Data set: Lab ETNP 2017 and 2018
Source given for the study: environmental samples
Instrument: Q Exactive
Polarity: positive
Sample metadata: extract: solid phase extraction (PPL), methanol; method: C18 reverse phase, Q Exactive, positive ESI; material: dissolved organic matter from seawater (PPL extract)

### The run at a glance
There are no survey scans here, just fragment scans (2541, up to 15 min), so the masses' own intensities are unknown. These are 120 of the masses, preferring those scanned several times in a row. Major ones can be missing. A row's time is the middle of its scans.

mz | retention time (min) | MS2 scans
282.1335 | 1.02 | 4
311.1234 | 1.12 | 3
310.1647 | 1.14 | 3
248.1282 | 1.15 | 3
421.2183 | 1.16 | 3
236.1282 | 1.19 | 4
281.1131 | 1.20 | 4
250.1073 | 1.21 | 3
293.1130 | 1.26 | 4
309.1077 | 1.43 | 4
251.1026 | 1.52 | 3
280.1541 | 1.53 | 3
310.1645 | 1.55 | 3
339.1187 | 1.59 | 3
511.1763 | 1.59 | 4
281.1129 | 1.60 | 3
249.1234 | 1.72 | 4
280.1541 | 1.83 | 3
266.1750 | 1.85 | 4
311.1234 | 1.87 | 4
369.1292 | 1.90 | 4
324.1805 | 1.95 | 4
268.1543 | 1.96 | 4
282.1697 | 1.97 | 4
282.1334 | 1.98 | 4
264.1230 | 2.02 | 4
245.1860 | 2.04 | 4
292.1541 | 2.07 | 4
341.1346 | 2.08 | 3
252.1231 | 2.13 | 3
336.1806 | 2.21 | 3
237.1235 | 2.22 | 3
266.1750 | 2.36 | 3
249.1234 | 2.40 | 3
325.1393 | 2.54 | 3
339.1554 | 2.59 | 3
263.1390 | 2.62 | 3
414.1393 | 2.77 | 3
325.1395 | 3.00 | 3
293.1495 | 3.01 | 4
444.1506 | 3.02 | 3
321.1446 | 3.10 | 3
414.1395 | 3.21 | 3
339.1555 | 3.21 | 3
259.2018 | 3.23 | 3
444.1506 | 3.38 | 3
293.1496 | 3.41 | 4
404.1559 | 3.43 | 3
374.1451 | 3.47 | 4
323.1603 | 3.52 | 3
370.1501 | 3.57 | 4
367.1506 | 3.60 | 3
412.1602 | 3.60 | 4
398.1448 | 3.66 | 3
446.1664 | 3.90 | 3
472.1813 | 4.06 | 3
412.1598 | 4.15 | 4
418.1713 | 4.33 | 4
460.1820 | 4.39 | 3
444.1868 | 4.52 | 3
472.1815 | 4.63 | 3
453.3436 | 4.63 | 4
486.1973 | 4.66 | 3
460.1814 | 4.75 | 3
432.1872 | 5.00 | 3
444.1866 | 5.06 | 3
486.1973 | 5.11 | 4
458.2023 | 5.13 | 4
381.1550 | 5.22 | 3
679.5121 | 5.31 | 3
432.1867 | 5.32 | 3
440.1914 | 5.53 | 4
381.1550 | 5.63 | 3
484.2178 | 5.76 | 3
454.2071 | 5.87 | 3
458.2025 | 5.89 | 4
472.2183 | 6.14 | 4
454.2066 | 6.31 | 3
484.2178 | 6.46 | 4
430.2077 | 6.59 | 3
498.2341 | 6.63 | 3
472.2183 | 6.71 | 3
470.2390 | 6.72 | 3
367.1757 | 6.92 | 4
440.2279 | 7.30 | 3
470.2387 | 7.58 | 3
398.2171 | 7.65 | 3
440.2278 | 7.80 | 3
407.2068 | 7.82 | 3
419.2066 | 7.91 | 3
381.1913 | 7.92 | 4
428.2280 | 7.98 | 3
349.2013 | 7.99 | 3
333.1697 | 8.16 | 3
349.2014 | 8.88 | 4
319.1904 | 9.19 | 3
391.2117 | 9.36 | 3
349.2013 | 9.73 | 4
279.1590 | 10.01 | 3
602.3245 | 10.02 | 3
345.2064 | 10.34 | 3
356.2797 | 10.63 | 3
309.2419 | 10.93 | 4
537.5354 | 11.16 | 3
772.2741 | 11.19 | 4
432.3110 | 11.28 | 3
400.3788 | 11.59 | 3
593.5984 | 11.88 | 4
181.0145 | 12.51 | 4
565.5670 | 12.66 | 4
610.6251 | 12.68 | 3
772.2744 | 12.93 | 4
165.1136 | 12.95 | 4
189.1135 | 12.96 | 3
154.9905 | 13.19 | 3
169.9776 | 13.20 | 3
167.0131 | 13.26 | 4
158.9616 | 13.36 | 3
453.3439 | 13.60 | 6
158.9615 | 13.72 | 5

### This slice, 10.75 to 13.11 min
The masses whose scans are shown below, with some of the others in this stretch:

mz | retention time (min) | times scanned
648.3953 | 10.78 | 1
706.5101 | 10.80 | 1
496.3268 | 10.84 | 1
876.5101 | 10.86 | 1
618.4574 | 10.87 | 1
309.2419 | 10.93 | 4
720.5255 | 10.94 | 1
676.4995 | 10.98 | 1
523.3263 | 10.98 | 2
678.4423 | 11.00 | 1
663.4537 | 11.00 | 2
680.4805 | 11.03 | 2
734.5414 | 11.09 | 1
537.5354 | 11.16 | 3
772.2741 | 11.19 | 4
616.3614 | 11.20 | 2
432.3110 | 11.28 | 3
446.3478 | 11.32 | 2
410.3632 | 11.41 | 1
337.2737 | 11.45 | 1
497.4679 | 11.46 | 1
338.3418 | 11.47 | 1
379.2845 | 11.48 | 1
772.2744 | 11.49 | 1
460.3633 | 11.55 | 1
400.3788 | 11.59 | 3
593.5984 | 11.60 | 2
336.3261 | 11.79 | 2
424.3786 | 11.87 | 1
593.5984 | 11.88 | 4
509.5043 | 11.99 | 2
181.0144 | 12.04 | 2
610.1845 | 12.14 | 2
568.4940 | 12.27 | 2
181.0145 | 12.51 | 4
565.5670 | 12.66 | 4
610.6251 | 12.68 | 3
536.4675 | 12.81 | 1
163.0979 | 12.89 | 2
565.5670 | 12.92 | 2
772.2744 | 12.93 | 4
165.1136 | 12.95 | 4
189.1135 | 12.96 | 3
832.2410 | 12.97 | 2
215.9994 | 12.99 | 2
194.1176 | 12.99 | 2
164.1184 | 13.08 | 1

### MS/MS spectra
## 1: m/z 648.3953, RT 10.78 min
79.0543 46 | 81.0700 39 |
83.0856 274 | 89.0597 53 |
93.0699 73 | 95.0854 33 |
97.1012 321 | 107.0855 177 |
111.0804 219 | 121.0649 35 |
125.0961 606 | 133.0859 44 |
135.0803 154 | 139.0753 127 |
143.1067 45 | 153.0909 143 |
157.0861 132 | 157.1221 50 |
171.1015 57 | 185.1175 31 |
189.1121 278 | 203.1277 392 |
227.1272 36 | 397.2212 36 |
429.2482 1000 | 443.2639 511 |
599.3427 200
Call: C32H58NO12+; most likely C32H54O12 as [M+NH4]+. No structure assigned. Estimated probability 1.00.
Peak formulas, by exact mass:
  m/z 599.3427 C31H51O11+
  m/z 443.2639 C23H39O8+
  m/z 429.2482 C22H37O8+
  m/z 203.1277 C10H19O4+
  m/z 189.1121 C9H17O4+
  m/z 171.1015 C9H15O3+
  m/z 157.1221 C9H17O2+
  m/z 157.0861 C8H13O3+
  m/z 153.0909 C9H13O2+
  m/z 143.1067 C8H15O2+
  m/z 139.0753 C8H11O2+
  m/z 135.0803 C9H11O+
  m/z 133.0859 C6H13O3+
  m/z 125.0961 C8H13O+
  m/z 111.0804 C7H11O+
  m/z 107.0855 C8H11+
  m/z 97.1012 C7H13+
  m/z 93.0699 C7H9+
  m/z 89.0597 C4H9O2+
  m/z 83.0856 C6H11+
  m/z 79.0543 C6H7+

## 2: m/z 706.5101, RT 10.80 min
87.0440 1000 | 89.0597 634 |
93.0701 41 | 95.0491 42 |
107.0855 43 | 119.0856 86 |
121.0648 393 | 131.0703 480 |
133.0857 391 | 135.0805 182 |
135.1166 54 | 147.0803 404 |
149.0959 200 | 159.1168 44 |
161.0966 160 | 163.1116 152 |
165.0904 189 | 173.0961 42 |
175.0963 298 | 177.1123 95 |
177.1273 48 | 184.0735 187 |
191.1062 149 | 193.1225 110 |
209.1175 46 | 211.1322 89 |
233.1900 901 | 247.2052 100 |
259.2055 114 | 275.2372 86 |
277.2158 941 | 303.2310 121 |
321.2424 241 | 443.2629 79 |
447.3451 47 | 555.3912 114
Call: C37H72NO11+; most likely C37H68O11 as [M+NH4]+. No structure assigned. Estimated probability 0.93.
Peak formulas, by exact mass:
  m/z 321.2424 C20H33O3+
  m/z 303.2310 C20H31O2+
  m/z 277.2158 C18H29O2+
  m/z 275.2372 C19H31O+
  m/z 259.2055 C18H27O+
  m/z 247.2052 C17H27O+
  m/z 233.1900 C16H25O+
  m/z 211.1322 C12H19O3+
  m/z 209.1175 C12H17O3+
  m/z 193.1225 C12H17O2+
  m/z 191.1062 C12H15O2+
  m/z 177.1273 C12H17O+
  m/z 175.0963 C8H15O4+
  m/z 173.0961 C12H13O+
  m/z 165.0904 C10H13O2+
  m/z 163.1116 C11H15O+
  m/z 161.0966 C11H13O+
  m/z 159.1168 C12H15+
  m/z 149.0959 C10H13O+
  m/z 147.0803 C10H11O+
  m/z 135.1166 C10H15+
  m/z 135.0805 C9H11O+
  m/z 131.0703 C6H11O3+
  m/z 121.0648 C8H9O+
  m/z 119.0856 C9H11+
  m/z 107.0855 C8H11+
  m/z 95.0491 C6H7O+
  m/z 93.0701 C7H9+
  m/z 87.0440 C4H7O2+

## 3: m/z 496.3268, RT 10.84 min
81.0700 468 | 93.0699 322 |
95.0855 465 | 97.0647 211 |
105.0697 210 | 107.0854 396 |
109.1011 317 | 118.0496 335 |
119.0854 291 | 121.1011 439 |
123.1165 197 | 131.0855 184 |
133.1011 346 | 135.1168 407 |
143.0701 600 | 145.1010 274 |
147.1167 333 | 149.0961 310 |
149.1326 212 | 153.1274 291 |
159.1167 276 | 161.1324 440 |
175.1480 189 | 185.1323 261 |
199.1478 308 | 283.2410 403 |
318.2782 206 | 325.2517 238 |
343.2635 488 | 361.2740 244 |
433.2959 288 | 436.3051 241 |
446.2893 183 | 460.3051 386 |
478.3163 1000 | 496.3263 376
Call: Composition C27H46NO7+; not identified further. Estimated probability 0.96.
Peak formulas, by exact mass:
  m/z 496.3263 precursor
  m/z 478.3163 C27H44NO6+ (H2O lost)
  m/z 460.3051 C27H42NO5+ (2 H2O lost)
  m/z 446.2893 C26H40NO5+
  m/z 436.3051 C25H42NO5+ (C2H4O2 lost)
  m/z 433.2959 C26H41O5+ (CH5NO2 lost)
  m/z 361.2740 C23H37O3+
  m/z 343.2635 C23H35O2+
  m/z 318.2782 C21H36NO+
  m/z 283.2410 C21H31+
  m/z 199.1478 C15H19+
  m/z 185.1323 C14H17+
  m/z 175.1480 C13H19+
  m/z 161.1324 C12H17+
  m/z 159.1167 C12H15+
  m/z 153.1274 C10H17O+
  m/z 149.1326 C11H17+
  m/z 149.0961 C10H13O+
  m/z 147.1167 C11H15+
  m/z 145.1010 C11H13+
  m/z 143.0701 C7H11O3+
  m/z 135.1168 C10H15+
  m/z 133.1011 C10H13+
  m/z 131.0855 C10H11+
  m/z 123.1165 C9H15+
  m/z 121.1011 C9H13+
  m/z 119.0854 C9H11+
  m/z 118.0496 C4H8NO3+
  m/z 109.1011 C8H13+
  m/z 107.0854 C8H11+
  m/z 105.0697 C8H9+
  m/z 97.0647 C6H9O+
  m/z 95.0855 C7H11+
  m/z 93.0699 C7H9+
  m/z 81.0700 C6H9+

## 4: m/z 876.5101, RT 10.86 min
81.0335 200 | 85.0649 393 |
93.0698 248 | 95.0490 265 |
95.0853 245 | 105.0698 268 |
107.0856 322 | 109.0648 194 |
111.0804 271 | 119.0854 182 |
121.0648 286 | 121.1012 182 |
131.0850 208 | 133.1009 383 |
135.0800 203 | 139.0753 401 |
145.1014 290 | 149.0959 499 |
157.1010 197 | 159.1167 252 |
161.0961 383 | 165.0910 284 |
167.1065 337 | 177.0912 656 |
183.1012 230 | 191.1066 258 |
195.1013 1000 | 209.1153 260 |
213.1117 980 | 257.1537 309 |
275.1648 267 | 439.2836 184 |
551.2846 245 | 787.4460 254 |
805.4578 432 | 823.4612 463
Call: Composition C47H74NO14+; not identified further. Estimated probability 1.00.
Peak formulas, by exact mass:
  m/z 823.4612 C47H67O12+ (2 H2O + NH3 lost)
  m/z 805.4578 C43H67NO13+•
  m/z 551.2846 C29H43O10+
  m/z 439.2836 C28H39O4+
  m/z 275.1648 C17H23O3+
  m/z 257.1537 C17H21O2+
  m/z 213.1117 C11H17O4+
  m/z 195.1013 C11H15O3+
  m/z 191.1066 C12H15O2+
  m/z 183.1012 C10H15O3+
  m/z 177.0912 C11H13O2+
  m/z 167.1065 C10H15O2+
  m/z 165.0910 C10H13O2+
  m/z 161.0961 C11H13O+
  m/z 159.1167 C12H15+
  m/z 157.1010 C12H13+
  m/z 149.0959 C10H13O+
  m/z 145.1014 C11H13+
  m/z 139.0753 C8H11O2+
  m/z 135.0800 C9H11O+
  m/z 133.1009 C10H13+
  m/z 131.0850 C10H11+
  m/z 121.1012 C9H13+
  m/z 121.0648 C8H9O+
  m/z 119.0854 C9H11+
  m/z 111.0804 C7H11O+
  m/z 109.0648 C7H9O+
  m/z 107.0856 C8H11+
  m/z 105.0698 C8H9+
  m/z 95.0853 C7H11+
  m/z 95.0490 C6H7O+
  m/z 93.0698 C7H9+
  m/z 85.0649 C5H9O+
  m/z 81.0335 C5H5O+

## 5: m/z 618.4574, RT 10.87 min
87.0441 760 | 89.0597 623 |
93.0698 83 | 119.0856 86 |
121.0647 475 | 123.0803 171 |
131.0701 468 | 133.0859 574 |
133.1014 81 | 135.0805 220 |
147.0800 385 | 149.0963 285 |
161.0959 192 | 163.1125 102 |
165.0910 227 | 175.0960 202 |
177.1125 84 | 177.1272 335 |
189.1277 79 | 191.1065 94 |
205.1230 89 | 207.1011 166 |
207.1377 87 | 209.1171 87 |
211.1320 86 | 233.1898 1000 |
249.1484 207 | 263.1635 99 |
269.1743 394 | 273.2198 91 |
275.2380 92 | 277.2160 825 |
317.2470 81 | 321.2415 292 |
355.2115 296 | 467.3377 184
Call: C33H64NO9+; most likely C33H60O9 as [M+NH4]+. No structure assigned. Estimated probability 0.94.
Peak formulas, by exact mass:
  m/z 321.2415 C20H33O3+
  m/z 317.2470 C21H33O2+
  m/z 277.2160 C18H29O2+
  m/z 269.1743 C15H25O4+
  m/z 263.1635 C16H23O3+
  m/z 249.1484 C15H21O3+
  m/z 233.1898 C16H25O+
  m/z 211.1320 C12H19O3+
  m/z 209.1171 C12H17O3+
  m/z 207.1377 C13H19O2+
  m/z 207.1011 C12H15O3+
  m/z 205.1230 C13H17O2+
  m/z 191.1065 C12H15O2+
  m/z 189.1277 C13H17O+
  m/z 177.1272 C12H17O+
  m/z 175.0960 C8H15O4+
  m/z 165.0910 C10H13O2+
  m/z 163.1125 C11H15O+
  m/z 161.0959 C11H13O+
  m/z 149.0963 C10H13O+
  m/z 147.0800 C10H11O+
  m/z 135.0805 C9H11O+
  m/z 133.1014 C10H13+
  m/z 131.0701 C6H11O3+
  m/z 123.0803 C8H11O+
  m/z 121.0647 C8H9O+
  m/z 119.0856 C9H11+
  m/z 93.0698 C7H9+
  m/z 87.0441 C4H7O2+

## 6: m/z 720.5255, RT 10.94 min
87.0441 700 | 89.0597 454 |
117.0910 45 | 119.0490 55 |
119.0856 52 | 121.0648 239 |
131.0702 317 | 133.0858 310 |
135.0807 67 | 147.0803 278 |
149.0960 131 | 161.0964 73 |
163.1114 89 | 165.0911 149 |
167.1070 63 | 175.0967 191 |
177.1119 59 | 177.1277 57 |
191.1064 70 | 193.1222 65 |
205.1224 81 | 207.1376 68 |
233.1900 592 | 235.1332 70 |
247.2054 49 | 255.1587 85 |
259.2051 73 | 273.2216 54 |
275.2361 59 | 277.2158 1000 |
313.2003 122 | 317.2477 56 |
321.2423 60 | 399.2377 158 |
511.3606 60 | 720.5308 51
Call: C38H74NO11+; most likely C38H70O11 as [M+NH4]+. No structure assigned. Estimated probability 0.93.
Peak formulas, by exact mass:
  m/z 720.5308 precursor
  m/z 321.2423 C20H33O3+
  m/z 317.2477 C21H33O2+
  m/z 313.2003 C17H29O5+
  m/z 277.2158 C18H29O2+
  m/z 275.2361 C19H31O+
  m/z 273.2216 C19H29O+
  m/z 259.2051 C18H27O+
  m/z 255.1587 C14H23O4+
  m/z 247.2054 C17H27O+
  m/z 235.1332 C14H19O3+
  m/z 233.1900 C16H25O+
  m/z 207.1376 C13H19O2+
  m/z 205.1224 C13H17O2+
  m/z 193.1222 C12H17O2+
  m/z 191.1064 C12H15O2+
  m/z 177.1277 C12H17O+
  m/z 175.0967 C8H15O4+
  m/z 167.1070 C10H15O2+
  m/z 165.0911 C10H13O2+
  m/z 163.1114 C11H15O+
  m/z 161.0964 C11H13O+
  m/z 149.0960 C10H13O+
  m/z 147.0803 C10H11O+
  m/z 135.0807 C9H11O+
  m/z 131.0702 C6H11O3+
  m/z 121.0648 C8H9O+
  m/z 119.0856 C9H11+
  m/z 119.0490 C8H7O+
  m/z 117.0910 C6H13O2+
  m/z 87.0441 C4H7O2+

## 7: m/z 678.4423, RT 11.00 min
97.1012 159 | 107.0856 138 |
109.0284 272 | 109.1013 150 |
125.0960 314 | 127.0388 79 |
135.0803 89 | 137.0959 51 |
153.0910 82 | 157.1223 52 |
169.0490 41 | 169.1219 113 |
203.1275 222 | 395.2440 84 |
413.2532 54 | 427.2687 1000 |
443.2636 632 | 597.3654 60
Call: C34H64NO12+; most likely C34H60O12 as [M+NH4]+. No structure assigned. Estimated probability 0.92.
Peak formulas, by exact mass:
  m/z 597.3654 C32H53O10+
  m/z 443.2636 C23H39O8+
  m/z 427.2687 C23H39O7+
  m/z 413.2532 C22H37O7+
  m/z 203.1275 C10H19O4+
  m/z 169.1219 C10H17O2+
  m/z 169.0490 C8H9O4+
  m/z 157.1223 C9H17O2+
  m/z 153.0910 C9H13O2+
  m/z 137.0959 C9H13O+
  m/z 135.0803 C9H11O+
  m/z 127.0388 C6H7O3+
  m/z 125.0960 C8H13O+
  m/z 109.1013 C8H13+
  m/z 109.0284 C6H5O2+
  m/z 107.0856 C8H11+
  m/z 97.1012 C7H13+
Structure candidates for C34H60O12 [M+NH4]+, most likely first:
  COC(=O)CCCCCCCC(=O)OCC(COC(=O)CCCCCCCC(OC)OC)OC(=O)CCCCCCCC(=O)OC (in silico): 18%
  other: 82%

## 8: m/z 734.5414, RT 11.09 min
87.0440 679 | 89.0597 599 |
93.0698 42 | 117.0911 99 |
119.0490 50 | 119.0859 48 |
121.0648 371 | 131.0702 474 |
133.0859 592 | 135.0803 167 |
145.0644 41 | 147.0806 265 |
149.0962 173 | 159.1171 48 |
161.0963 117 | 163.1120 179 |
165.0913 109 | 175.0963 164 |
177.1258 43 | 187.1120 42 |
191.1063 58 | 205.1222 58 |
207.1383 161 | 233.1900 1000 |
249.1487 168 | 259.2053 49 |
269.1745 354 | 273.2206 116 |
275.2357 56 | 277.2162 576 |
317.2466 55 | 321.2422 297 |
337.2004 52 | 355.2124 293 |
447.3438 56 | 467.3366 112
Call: C39H76NO11+; most likely C39H72O11 as [M+NH4]+. No structure assigned. Estimated probability 0.93.
Peak formulas, by exact mass:
  m/z 355.2124 C19H31O6+
  m/z 337.2004 C19H29O5+
  m/z 321.2422 C20H33O3+
  m/z 317.2466 C21H33O2+
  m/z 277.2162 C18H29O2+
  m/z 273.2206 C19H29O+
  m/z 269.1745 C15H25O4+
  m/z 259.2053 C18H27O+
  m/z 249.1487 C15H21O3+
  m/z 233.1900 C16H25O+
  m/z 207.1383 C13H19O2+
  m/z 205.1222 C13H17O2+
  m/z 191.1063 C12H15O2+
  m/z 187.1120 C13H15O+
  m/z 175.0963 C8H15O4+
  m/z 165.0913 C10H13O2+
  m/z 163.1120 C11H15O+
  m/z 161.0963 C11H13O+
  m/z 159.1171 C12H15+
  m/z 149.0962 C10H13O+
  m/z 147.0806 C10H11O+
  m/z 145.0644 C10H9O+
  m/z 135.0803 C9H11O+
  m/z 131.0702 C6H11O3+
  m/z 121.0648 C8H9O+
  m/z 119.0859 C9H11+
  m/z 119.0490 C8H7O+
  m/z 117.0911 C6H13O2+
  m/z 93.0698 C7H9+
  m/z 87.0440 C4H7O2+

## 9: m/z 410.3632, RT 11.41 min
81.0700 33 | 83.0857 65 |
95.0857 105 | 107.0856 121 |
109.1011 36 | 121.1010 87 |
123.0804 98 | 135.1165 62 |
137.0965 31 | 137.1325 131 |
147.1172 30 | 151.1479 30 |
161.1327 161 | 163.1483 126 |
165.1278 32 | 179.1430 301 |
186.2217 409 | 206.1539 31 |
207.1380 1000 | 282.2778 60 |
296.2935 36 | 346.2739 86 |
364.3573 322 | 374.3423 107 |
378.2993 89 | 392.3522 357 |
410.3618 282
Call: C25H48NO3+; most likely C25H47NO3 as [M+H]+. No structure assigned. Estimated probability 0.96.
Peak formulas, by exact mass:
  m/z 410.3618 precursor
  m/z 392.3522 C25H46NO2+ (H2O lost)
  m/z 374.3423 C25H44NO+ (2 H2O lost)
  m/z 364.3573 C24H46NO+ (CH2O2 lost)
  m/z 207.1380 C13H19O2+
  m/z 186.2217 C12H28N+
  m/z 179.1430 C12H19O+
  m/z 163.1483 C12H19+
  m/z 161.1327 C12H17+
  m/z 137.1325 C10H17+
  m/z 135.1165 C10H15+
  m/z 123.0804 C8H11O+
  m/z 121.1010 C9H13+
  m/z 107.0856 C8H11+
  m/z 95.0857 C7H11+
  m/z 83.0857 C6H11+

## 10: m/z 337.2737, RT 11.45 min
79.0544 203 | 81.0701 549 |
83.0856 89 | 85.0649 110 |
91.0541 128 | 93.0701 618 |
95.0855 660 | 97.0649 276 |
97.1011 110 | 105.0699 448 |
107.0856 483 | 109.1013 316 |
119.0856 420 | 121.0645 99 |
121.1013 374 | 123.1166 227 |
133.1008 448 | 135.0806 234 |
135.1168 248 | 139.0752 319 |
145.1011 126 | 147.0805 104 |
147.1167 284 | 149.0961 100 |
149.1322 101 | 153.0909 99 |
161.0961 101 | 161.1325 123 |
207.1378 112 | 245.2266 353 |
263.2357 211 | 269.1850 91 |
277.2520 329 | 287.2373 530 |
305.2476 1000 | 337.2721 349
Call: Composition C21H37O3+; not identified further. Estimated probability 1.00.
Peak formulas, by exact mass:
  m/z 337.2721 precursor
  m/z 305.2476 C20H33O2+ (CH4O lost)
  m/z 287.2373 C20H31O+
  m/z 277.2520 C19H33O+ (C2H4O2 lost)
  m/z 245.2266 C18H29+ (C3H8O3 lost)
  m/z 207.1378 C13H19O2+
  m/z 161.1325 C12H17+
  m/z 161.0961 C11H13O+
  m/z 153.0909 C9H13O2+
  m/z 149.1322 C11H17+
  m/z 149.0961 C10H13O+
  m/z 147.1167 C11H15+
  m/z 147.0805 C10H11O+
  m/z 145.1011 C11H13+
  m/z 139.0752 C8H11O2+
  m/z 135.1168 C10H15+
  m/z 135.0806 C9H11O+
  m/z 133.1008 C10H13+
  m/z 123.1166 C9H15+
  m/z 121.1013 C9H13+
  m/z 121.0645 C8H9O+
  m/z 119.0856 C9H11+
  m/z 109.1013 C8H13+
  m/z 107.0856 C8H11+
  m/z 105.0699 C8H9+
  m/z 97.1011 C7H13+
  m/z 97.0649 C6H9O+
  m/z 95.0855 C7H11+
  m/z 93.0701 C7H9+
  m/z 91.0541 C7H7+
  m/z 85.0649 C5H9O+
  m/z 83.0856 C6H11+
  m/z 81.0701 C6H9+
  m/z 79.0544 C6H7+

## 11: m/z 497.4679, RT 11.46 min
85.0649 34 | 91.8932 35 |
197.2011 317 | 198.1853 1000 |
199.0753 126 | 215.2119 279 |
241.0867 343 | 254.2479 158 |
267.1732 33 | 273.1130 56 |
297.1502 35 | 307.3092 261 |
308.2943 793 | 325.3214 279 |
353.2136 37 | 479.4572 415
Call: C30H61N2O3+; most likely C30H60N2O3 as [M+H]+. No structure assigned. Estimated probability 0.96.
Peak formulas, by exact mass:
  m/z 479.4572 C30H59N2O2+ (H2O lost)
  m/z 325.3214 C20H41N2O+
  m/z 308.2943 C20H38NO+
  m/z 254.2479 C16H32NO+
  m/z 215.2119 C12H27N2O+
  m/z 198.1853 C12H24NO+
  m/z 197.2011 C12H25N2+
Structure candidates for C30H60N2O3 [M+H]+, most likely first:
  N-[2-(decanoylamino)ethyl]-12-hydroxyoctadecanamide, CCCCCCCCCC(=O)NCCNC(=O)CCCCCCCCCCC(O)CCCCCC: 48%
  other: 52%

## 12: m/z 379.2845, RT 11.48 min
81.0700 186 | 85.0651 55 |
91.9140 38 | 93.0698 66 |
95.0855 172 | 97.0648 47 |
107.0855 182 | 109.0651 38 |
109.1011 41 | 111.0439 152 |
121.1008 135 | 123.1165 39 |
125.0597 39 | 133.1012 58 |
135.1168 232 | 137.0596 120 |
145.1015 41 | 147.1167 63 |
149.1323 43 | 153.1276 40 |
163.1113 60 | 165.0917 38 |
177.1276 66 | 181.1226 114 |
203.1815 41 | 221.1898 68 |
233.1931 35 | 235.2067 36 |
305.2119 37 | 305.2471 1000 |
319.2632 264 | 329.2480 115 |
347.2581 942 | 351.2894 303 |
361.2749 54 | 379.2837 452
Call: Composition C23H39O4+; not identified further. Estimated probability 0.99.
Peak formulas, by exact mass:
  m/z 379.2837 precursor
  m/z 361.2749 C23H37O3+ (H2O lost)
  m/z 351.2894 C22H39O3+ (CO lost)
  m/z 347.2581 C22H35O3+ (CH4O lost)
  m/z 329.2480 C22H33O2+
  m/z 319.2632 C21H35O2+ (C2H4O2 lost)
  m/z 305.2471 C20H33O2+ (C3H6O2 lost)
  m/z 221.1898 C15H25O+
  m/z 181.1226 C11H17O2+
  m/z 177.1276 C12H17O+
  m/z 163.1113 C11H15O+
  m/z 153.1276 C10H17O+
  m/z 149.1323 C11H17+
  m/z 147.1167 C11H15+
  m/z 145.1015 C11H13+
  m/z 137.0596 C8H9O2+
  m/z 135.1168 C10H15+
  m/z 133.1012 C10H13+
  m/z 121.1008 C9H13+
  m/z 111.0439 C6H7O2+
  m/z 109.1011 C8H13+
  m/z 107.0855 C8H11+
  m/z 97.0648 C6H9O+
  m/z 95.0855 C7H11+
  m/z 93.0698 C7H9+
  m/z 85.0651 C5H9O+
  m/z 81.0700 C6H9+

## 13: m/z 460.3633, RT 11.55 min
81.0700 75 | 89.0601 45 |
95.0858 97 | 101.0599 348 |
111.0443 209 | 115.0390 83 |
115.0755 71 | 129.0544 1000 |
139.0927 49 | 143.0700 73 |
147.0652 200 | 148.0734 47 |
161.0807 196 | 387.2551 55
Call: Composition C25H50NO6+; not identified further. Estimated probability 0.94.
Peak formulas, by exact mass:
  m/z 161.0807 C7H13O4+
  m/z 147.0652 C6H11O4+
  m/z 143.0700 C7H11O3+
  m/z 129.0544 C6H9O3+
  m/z 115.0755 C6H11O2+
  m/z 115.0390 C5H7O3+
  m/z 111.0443 C6H7O2+
  m/z 101.0599 C5H9O2+
  m/z 95.0858 C7H11+
  m/z 81.0700 C6H9+

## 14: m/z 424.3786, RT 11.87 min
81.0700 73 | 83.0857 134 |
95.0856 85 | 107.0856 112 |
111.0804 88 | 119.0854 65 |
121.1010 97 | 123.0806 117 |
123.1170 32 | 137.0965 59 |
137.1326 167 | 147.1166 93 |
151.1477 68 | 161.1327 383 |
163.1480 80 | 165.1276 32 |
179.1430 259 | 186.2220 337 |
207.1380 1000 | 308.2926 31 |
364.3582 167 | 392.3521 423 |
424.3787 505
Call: C26H50NO3+; most likely C26H49NO3 as [M+H]+. No structure assigned. Estimated probability 0.99.
Peak formulas, by exact mass:
  m/z 424.3787 precursor
  m/z 392.3521 C25H46NO2+ (CH4O lost)
  m/z 364.3582 C24H46NO+ (C2H4O2 lost)
  m/z 207.1380 C13H19O2+
  m/z 186.2220 C12H28N+
  m/z 179.1430 C12H19O+
  m/z 163.1480 C12H19+
  m/z 161.1327 C12H17+
  m/z 151.1477 C11H19+
  m/z 147.1166 C11H15+
  m/z 137.1326 C10H17+
  m/z 137.0965 C9H13O+
  m/z 123.0806 C8H11O+
  m/z 121.1010 C9H13+
  m/z 119.0854 C9H11+
  m/z 111.0804 C7H11O+
  m/z 107.0856 C8H11+
  m/z 95.0856 C7H11+
  m/z 83.0857 C6H11+
  m/z 81.0700 C6H9+

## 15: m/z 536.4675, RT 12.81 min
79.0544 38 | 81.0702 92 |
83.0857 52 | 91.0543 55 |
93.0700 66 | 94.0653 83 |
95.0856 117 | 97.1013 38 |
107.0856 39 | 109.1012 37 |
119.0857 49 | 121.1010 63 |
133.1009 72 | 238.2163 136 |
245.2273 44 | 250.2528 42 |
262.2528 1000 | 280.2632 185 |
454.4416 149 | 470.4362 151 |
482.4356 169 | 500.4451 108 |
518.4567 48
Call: Lipid Cer 33:3;O3 (C33H61NO4, [M+H]+); chains and positions are not fixed. Estimated probability 0.91.
Peak formulas, by exact mass:
  m/z 518.4567 C33H60NO3+ (H2O lost)
  m/z 500.4451 C33H58NO2+ (2 H2O lost)
  m/z 482.4356 C33H56NO+ (3 H2O lost)
  m/z 470.4362 C32H56NO+
  m/z 454.4416 C32H56N+
  m/z 280.2632 C18H34NO+
  m/z 262.2528 C18H32N+
  m/z 250.2528 C17H32N+
  m/z 245.2273 C18H29+
  m/z 238.2163 C15H28NO+
  m/z 133.1009 C10H13+
  m/z 121.1010 C9H13+
  m/z 119.0857 C9H11+
  m/z 95.0856 C7H11+
  m/z 94.0653 C6H8N+
  m/z 93.0700 C7H9+
  m/z 91.0543 C7H7+
  m/z 83.0857 C6H11+
  m/z 81.0702 C6H9+

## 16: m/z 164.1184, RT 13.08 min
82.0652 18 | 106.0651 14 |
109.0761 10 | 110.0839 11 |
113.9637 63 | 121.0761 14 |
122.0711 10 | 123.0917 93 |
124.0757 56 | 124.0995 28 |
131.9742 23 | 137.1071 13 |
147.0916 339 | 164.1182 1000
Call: C9H14N3+; most likely C9H13N3 as [M+H]+. No structure assigned. Estimated probability 0.76.
Peak formulas, by exact mass:
  m/z 164.1182 precursor
  m/z 147.0916 C9H11N2+ (NH3 lost)
  m/z 123.0917 C7H11N2+ (C2H3N lost)
  m/z 121.0761 C7H9N2+ (C2H5N lost)
  m/z 106.0651 C7H8N+ (C2H6N2 lost)
  m/z 82.0652 C5H8N+ (C4H6N2 lost)

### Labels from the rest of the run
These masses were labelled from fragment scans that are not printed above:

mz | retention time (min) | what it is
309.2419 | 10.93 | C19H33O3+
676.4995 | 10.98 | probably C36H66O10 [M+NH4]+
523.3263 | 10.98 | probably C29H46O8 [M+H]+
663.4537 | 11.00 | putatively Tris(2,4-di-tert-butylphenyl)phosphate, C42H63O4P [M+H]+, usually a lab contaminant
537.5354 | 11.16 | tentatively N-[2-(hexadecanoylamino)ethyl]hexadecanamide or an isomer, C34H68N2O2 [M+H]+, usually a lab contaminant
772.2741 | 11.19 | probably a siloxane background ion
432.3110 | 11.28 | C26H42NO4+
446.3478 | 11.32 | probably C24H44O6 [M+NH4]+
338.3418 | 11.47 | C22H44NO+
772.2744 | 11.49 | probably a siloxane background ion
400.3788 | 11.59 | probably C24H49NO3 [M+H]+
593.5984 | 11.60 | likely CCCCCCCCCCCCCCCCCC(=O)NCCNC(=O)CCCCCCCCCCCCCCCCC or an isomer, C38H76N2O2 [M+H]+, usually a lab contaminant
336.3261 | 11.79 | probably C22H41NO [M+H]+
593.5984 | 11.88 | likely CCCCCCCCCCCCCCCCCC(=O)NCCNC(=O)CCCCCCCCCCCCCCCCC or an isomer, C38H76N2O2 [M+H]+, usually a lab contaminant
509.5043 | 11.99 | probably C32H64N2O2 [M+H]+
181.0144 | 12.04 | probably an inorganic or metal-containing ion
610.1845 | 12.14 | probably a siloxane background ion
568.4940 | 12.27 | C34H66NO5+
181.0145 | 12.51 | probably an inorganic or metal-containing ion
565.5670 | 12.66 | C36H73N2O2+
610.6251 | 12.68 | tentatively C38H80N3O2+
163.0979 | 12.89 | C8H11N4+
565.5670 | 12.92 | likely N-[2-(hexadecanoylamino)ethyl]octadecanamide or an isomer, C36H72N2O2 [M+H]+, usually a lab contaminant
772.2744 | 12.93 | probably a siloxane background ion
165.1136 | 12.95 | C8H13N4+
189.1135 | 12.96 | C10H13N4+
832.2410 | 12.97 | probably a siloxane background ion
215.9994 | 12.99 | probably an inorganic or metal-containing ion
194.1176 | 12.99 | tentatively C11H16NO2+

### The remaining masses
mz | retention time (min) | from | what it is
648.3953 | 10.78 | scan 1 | probably C32H54O12 [M+NH4]+
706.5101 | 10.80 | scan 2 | probably C37H68O11 [M+NH4]+
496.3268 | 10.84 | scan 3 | C27H46NO7+
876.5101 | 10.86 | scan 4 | C47H74NO14+
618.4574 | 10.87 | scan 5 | probably C33H60O9 [M+NH4]+
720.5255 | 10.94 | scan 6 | probably C38H70O11 [M+NH4]+
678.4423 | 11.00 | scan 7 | probably C34H60O12 [M+NH4]+
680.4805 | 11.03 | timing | probably [M+NH4]+ of the molecule that gives 663.4537 (putatively Tris(2,4-di-tert-butylphenyl)phosphate), usually a lab contaminant
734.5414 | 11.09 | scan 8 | probably C39H72O11 [M+NH4]+
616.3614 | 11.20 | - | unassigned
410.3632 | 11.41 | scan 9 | probably C25H47NO3 [M+H]+
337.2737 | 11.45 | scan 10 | C21H37O3+
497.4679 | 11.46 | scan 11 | probably C30H60N2O3 [M+H]+
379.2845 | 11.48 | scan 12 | C23H39O4+
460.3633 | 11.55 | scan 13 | C25H50NO6+
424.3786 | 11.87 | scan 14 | probably C26H49NO3 [M+H]+
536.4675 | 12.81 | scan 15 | Cer 33:3;O3, C33H61NO4 [M+H]+
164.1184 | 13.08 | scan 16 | probably C9H13N3 [M+H]+

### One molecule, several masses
- At 11.00 min, 2 masses probably come from one molecule, putatively Tris(2,4-di-tert-butylphenyl)phosphate (C42H63O4P), usually a lab contaminant: 663.4537 [M+H]+ and 680.4805 [M+NH4]+.